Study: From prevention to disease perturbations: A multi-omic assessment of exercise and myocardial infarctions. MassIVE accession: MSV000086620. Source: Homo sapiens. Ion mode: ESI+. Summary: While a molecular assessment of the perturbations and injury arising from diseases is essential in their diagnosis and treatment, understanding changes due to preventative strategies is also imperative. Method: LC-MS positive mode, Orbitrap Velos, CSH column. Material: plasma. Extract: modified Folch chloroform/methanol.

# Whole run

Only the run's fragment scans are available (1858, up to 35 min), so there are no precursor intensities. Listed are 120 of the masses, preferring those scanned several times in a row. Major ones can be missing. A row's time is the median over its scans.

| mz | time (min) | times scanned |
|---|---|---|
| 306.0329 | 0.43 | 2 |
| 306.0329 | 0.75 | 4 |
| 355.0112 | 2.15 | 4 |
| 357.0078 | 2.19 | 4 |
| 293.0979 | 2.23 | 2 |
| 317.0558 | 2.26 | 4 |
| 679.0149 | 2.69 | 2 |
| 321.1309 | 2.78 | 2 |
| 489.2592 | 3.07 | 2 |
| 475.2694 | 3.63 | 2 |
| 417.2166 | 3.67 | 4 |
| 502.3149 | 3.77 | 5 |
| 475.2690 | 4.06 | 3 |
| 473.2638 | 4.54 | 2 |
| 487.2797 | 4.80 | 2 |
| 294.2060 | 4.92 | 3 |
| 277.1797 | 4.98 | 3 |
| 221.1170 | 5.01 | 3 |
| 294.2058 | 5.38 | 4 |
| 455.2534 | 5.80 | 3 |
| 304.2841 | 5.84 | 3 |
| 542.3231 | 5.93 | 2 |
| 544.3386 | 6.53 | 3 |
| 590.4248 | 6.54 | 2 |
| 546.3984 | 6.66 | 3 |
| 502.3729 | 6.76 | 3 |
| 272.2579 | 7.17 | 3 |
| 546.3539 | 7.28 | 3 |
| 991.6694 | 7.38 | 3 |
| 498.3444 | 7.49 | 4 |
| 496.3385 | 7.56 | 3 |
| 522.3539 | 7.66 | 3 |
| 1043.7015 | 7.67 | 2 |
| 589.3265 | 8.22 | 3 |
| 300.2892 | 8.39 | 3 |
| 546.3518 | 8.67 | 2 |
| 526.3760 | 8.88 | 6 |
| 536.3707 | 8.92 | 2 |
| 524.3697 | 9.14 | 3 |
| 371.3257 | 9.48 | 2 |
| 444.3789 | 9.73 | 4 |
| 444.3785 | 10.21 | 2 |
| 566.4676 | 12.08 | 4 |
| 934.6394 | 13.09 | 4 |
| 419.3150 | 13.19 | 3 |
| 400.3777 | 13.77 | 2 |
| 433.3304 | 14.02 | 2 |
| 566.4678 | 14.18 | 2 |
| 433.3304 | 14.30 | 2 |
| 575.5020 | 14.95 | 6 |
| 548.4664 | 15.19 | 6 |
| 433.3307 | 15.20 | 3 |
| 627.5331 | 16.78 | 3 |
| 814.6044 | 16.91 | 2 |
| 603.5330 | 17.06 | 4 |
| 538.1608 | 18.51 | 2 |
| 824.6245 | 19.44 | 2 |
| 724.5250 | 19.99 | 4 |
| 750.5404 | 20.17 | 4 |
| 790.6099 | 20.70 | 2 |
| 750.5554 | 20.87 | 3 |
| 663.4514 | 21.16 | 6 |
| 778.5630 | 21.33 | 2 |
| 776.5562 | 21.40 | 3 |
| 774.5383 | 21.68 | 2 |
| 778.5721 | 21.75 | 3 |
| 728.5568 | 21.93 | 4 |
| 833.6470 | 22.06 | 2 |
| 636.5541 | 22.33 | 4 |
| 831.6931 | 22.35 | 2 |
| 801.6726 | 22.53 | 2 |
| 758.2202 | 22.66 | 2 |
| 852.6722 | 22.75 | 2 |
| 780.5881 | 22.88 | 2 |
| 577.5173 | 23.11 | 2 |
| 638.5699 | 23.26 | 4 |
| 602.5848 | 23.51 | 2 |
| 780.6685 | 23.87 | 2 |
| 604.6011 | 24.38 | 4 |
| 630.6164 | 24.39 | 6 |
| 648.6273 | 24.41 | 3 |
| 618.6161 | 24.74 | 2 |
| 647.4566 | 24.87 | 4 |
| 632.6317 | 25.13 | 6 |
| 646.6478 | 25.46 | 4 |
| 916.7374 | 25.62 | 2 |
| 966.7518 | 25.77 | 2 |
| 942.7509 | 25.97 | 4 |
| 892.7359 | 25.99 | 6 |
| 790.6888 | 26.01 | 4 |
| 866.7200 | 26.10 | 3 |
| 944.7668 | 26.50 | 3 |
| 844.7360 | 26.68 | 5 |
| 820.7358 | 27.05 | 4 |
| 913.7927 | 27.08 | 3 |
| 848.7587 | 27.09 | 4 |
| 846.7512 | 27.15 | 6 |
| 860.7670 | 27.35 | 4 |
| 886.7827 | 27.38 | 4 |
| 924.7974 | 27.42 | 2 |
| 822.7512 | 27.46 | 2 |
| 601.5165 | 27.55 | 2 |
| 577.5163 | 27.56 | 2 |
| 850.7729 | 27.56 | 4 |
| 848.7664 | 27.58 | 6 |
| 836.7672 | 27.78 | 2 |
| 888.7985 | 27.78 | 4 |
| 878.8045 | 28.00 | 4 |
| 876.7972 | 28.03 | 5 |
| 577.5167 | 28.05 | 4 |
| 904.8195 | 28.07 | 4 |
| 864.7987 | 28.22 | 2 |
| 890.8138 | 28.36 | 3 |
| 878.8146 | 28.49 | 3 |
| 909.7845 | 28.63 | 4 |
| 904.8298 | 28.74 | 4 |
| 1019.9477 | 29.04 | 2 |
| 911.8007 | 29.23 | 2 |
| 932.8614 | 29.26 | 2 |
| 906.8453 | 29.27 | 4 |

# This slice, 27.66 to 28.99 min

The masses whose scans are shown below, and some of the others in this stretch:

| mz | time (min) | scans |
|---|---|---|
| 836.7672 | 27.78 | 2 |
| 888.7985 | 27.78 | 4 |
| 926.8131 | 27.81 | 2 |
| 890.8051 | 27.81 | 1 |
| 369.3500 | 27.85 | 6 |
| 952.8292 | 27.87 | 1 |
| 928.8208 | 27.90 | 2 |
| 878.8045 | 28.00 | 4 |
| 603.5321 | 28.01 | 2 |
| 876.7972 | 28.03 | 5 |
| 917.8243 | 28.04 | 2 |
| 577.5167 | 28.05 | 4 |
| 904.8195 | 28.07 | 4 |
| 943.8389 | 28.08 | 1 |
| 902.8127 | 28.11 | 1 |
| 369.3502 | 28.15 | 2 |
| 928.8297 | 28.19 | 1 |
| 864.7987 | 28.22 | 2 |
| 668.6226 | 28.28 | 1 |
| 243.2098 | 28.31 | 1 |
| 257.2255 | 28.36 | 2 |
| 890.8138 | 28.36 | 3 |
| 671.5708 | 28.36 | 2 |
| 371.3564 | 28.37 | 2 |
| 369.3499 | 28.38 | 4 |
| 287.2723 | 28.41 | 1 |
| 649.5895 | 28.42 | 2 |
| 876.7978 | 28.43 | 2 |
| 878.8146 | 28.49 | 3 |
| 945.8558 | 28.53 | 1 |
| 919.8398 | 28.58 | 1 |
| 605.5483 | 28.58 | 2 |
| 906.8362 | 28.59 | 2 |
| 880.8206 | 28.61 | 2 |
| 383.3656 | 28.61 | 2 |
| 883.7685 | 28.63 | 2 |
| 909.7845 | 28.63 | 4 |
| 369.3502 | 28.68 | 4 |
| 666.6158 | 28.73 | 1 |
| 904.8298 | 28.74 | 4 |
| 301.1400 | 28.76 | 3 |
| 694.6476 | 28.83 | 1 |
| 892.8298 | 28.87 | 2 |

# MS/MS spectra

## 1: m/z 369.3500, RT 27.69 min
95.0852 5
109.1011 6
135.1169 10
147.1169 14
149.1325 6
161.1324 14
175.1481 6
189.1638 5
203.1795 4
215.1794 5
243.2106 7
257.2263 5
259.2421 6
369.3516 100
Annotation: Ion formula C27H45+; adduct and structure open. Likely class: Steroids and steroid derivatives.

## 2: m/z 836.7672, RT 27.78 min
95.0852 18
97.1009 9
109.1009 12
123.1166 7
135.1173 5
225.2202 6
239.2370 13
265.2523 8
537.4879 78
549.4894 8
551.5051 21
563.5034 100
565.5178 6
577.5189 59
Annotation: [M+NH4]+ of TG 49:1, C52H98O6 (rule-based lipid annotation).

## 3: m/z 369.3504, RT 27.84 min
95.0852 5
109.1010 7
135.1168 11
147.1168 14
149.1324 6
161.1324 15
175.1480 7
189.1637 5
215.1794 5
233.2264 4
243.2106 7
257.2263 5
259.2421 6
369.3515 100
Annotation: Ion formula C27H45+; adduct and structure open.

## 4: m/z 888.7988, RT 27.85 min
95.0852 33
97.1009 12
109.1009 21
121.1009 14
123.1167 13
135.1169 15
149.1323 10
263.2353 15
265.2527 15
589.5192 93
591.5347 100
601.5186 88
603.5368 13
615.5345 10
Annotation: Level 3: TG 53:3 | C56H102O6 | [M+NH4]+.

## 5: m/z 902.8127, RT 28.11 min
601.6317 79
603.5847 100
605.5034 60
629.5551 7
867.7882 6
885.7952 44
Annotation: Ion formula C57H108NO6+; adduct and structure open.

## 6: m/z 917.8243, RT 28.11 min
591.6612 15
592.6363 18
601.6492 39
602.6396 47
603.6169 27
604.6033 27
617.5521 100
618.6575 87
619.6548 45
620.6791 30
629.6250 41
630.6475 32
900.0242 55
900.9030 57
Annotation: Best ion formula, uncertain: C57H109N2O6+. A better scan would help confirm this.

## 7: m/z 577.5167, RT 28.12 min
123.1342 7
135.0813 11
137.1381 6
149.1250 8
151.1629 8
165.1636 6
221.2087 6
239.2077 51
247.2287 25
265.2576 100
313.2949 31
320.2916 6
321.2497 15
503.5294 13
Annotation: Best ion formula, uncertain: C37H69O4+. A better scan would help confirm this. Much of the strong signal is not assigned to this ion.

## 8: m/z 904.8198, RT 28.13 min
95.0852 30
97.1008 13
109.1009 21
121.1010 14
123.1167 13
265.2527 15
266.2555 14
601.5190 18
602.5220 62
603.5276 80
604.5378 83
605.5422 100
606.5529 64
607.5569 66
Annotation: Best ion formula, uncertain: C57H108NO6+. What was isolated is the M+2 isotope of that ion.

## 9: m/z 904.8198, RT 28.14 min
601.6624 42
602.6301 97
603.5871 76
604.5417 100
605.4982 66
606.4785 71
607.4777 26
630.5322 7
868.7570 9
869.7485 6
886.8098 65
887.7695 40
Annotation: Ion formula C57H108NO6+; adduct and structure open. What was isolated is the M+2 isotope of that ion.

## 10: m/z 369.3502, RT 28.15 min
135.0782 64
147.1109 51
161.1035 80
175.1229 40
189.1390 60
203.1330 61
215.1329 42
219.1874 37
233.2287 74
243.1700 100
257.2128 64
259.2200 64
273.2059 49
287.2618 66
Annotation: Best ion formula, uncertain: C27H45+. A better scan would help confirm this. Much of the strong signal is not assigned to this ion.

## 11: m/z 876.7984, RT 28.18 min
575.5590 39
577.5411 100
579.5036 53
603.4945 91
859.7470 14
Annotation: Best ion formula, uncertain: C55H106NO6+.

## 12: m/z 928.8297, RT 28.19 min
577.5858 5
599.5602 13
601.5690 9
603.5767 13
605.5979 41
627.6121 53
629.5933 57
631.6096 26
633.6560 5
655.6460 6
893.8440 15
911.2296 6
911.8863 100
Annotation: Ion formula C59H110NO6+; adduct and structure open. Likely class: Glycerolipids.

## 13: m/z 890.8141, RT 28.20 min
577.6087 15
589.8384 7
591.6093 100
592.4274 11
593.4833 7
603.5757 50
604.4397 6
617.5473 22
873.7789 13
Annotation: C56H108NO6+; most likely C56H104O6 as [M+NH4]+. No structure assigned. Likely class: Glycerolipids. A better scan would help confirm this.

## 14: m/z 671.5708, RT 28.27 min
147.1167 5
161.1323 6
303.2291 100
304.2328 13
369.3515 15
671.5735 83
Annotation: A weak lead: CE 18:2, C45H76O2, [M+Na]+.

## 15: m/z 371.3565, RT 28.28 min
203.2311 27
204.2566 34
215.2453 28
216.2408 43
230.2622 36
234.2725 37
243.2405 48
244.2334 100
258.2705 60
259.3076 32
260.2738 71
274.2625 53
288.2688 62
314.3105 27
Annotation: Best ion formula, uncertain: C27H45+. What was isolated is the M+2 isotope of that ion.

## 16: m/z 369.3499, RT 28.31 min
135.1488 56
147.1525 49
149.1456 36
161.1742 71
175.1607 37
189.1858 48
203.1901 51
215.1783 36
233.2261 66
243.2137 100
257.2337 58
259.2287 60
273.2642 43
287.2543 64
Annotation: Best ion formula, uncertain: C27H45+. A better scan would help confirm this. Much of the strong signal is not assigned to this ion.

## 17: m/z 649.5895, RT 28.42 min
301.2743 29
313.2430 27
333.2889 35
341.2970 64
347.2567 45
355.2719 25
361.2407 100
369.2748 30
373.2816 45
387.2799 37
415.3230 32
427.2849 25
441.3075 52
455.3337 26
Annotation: Elutes with scan 14, and the two masses fit one molecule, C45H76O2, as [M+Na]+ there and [M+H]+ here. The ion is then C45H77O2+.

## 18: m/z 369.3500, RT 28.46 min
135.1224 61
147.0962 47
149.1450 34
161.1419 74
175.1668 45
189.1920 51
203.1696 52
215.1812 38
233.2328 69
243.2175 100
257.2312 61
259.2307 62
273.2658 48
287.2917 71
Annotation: Best ion formula, uncertain: C27H45+. A better scan would help confirm this. Much of the strong signal is not assigned to this ion.

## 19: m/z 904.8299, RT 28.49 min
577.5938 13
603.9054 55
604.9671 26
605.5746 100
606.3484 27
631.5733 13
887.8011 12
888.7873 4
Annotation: Best ion formula, uncertain: C57H110NO6+.

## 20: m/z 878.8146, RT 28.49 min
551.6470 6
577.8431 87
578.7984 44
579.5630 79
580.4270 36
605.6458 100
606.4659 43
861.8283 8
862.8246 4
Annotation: Ion formula C55H108NO6+; adduct and structure open.

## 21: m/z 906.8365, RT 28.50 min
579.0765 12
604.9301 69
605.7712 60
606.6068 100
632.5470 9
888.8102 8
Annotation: Best ion formula, uncertain: C57H110NO6+. What was isolated is the M+2 isotope of that ion.

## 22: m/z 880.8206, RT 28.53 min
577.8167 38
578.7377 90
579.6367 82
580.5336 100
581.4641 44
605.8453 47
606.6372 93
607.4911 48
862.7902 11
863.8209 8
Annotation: Best ion formula, uncertain: C55H108NO6+. What was isolated is the M+2 isotope of that ion.

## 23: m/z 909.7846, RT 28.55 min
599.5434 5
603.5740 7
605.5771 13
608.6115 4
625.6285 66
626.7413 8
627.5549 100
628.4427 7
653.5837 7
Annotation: C57H106NaO6+; most likely C57H106O6 as [M+Na]+. No structure assigned. Likely class: Glycerolipids. A better scan would help confirm this.

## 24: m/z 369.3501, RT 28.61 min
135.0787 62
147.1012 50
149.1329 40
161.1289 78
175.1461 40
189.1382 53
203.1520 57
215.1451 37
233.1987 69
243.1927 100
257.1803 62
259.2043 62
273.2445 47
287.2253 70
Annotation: Best ion formula, uncertain: C27H45+. A better scan would help confirm this. Much of the strong signal is not assigned to this ion.

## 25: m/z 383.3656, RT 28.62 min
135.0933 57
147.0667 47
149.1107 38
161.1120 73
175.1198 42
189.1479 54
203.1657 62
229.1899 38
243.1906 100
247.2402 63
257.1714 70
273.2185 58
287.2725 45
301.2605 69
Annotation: Ion formula C28H47+; adduct and structure open. A better scan would help confirm this. Much of the strong signal is not assigned to this ion.

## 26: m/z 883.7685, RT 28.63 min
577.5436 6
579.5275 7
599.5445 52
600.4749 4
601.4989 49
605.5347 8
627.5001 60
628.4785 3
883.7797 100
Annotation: Ion formula C55H104NaO6+; adduct and structure open. A better scan would help confirm this.

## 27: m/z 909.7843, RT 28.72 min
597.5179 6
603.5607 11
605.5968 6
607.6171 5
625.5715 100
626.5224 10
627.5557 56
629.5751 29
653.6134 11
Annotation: Ion formula C57H106NaO6+; adduct and structure open. A better scan would help confirm this.

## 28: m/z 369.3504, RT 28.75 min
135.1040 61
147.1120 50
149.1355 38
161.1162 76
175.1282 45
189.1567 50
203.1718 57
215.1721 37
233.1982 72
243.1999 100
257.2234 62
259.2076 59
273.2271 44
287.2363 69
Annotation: Ion formula C27H45+; adduct and structure open. A better scan would help confirm this. Much of the strong signal is not assigned to this ion.

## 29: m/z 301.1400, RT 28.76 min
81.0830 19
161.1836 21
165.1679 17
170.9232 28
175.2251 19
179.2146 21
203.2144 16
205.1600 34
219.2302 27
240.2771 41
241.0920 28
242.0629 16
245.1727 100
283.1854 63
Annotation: Best ion formula, uncertain: C16H22NaO4+. A better scan would help confirm this.

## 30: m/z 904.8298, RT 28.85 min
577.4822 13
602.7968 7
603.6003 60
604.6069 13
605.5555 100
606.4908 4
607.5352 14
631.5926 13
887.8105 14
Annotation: Best ion formula, uncertain: C57H110NO6+.

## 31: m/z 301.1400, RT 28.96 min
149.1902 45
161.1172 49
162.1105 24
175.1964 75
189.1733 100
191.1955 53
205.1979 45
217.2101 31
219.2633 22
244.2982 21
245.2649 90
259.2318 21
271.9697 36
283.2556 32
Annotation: Fragments with one fitting formula: 161.1172 C8H17O3+.

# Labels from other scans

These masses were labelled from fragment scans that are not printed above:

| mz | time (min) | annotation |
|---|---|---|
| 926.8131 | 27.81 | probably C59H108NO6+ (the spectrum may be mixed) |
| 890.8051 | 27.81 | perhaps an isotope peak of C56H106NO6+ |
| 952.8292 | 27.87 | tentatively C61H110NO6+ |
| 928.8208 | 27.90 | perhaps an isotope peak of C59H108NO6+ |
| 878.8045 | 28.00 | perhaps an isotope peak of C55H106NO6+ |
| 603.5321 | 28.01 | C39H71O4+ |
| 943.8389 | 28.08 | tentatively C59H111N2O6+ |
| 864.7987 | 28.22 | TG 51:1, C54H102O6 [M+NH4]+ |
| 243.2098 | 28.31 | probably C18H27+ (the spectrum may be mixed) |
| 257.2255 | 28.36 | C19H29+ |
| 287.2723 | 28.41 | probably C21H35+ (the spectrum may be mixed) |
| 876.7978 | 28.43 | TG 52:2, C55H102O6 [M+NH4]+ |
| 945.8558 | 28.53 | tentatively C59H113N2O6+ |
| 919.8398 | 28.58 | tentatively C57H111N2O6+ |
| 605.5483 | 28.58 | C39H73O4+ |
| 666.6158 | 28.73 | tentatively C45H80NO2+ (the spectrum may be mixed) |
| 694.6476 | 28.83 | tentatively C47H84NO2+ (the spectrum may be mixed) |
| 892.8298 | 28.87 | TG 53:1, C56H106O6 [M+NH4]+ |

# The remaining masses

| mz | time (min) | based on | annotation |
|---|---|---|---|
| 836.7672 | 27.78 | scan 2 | TG 49:1, C52H98O6 [M+NH4]+ |
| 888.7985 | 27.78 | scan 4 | TG 53:3, C56H102O6 [M+NH4]+ |
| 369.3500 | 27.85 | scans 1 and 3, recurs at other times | C27H45+ (perhaps background, or a peak's tail) |
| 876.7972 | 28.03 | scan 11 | tentatively C55H106NO6+ |
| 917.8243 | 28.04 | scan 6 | tentatively C57H109N2O6+ |
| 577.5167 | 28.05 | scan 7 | tentatively C37H69O4+ (the spectrum may be mixed) |
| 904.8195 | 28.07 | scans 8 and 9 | perhaps an isotope peak of C57H108NO6+ |
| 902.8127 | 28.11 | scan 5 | probably C57H108NO6+ |
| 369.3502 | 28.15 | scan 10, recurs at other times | tentatively C27H45+ (the spectrum may be mixed) (perhaps background, or a peak's tail) |
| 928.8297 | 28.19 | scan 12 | C59H110NO6+ |
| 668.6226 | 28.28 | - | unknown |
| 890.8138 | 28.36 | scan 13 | probably C56H104O6 [M+NH4]+ |
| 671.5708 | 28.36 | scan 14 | tentatively CE 18:2, C45H76O2 [M+Na]+ |
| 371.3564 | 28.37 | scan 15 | perhaps an isotope peak of C27H45+ |
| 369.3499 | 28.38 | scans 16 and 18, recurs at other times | tentatively C27H45+ (the spectrum may be mixed) (perhaps background, or a peak's tail) |
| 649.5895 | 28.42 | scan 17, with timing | probably [M+H]+ of the molecule that gives 671.5708 (tentatively CE 18:2) |
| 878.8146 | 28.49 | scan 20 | probably C55H108NO6+ |
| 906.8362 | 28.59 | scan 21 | perhaps an isotope peak of C57H110NO6+ |
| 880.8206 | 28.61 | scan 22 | perhaps an isotope peak of C55H108NO6+ |
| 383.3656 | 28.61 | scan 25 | probably C28H47+ (the spectrum may be mixed) |
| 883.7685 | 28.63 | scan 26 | probably C55H104NaO6+ |
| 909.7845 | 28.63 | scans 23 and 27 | probably C57H106O6 [M+Na]+ |
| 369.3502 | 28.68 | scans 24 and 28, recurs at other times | tentatively C27H45+ (the spectrum may be mixed) (perhaps background, or a peak's tail) |
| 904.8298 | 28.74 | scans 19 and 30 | tentatively C57H110NO6+ |
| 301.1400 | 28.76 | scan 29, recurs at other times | tentatively C16H22NaO4+ (perhaps background, or a peak's tail) |

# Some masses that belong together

- At 28.36 min, 2 masses probably come from one molecule, tentatively CE 18:2 (C45H76O2): 671.5708 [M+Na]+ and 649.5895 [M+H]+.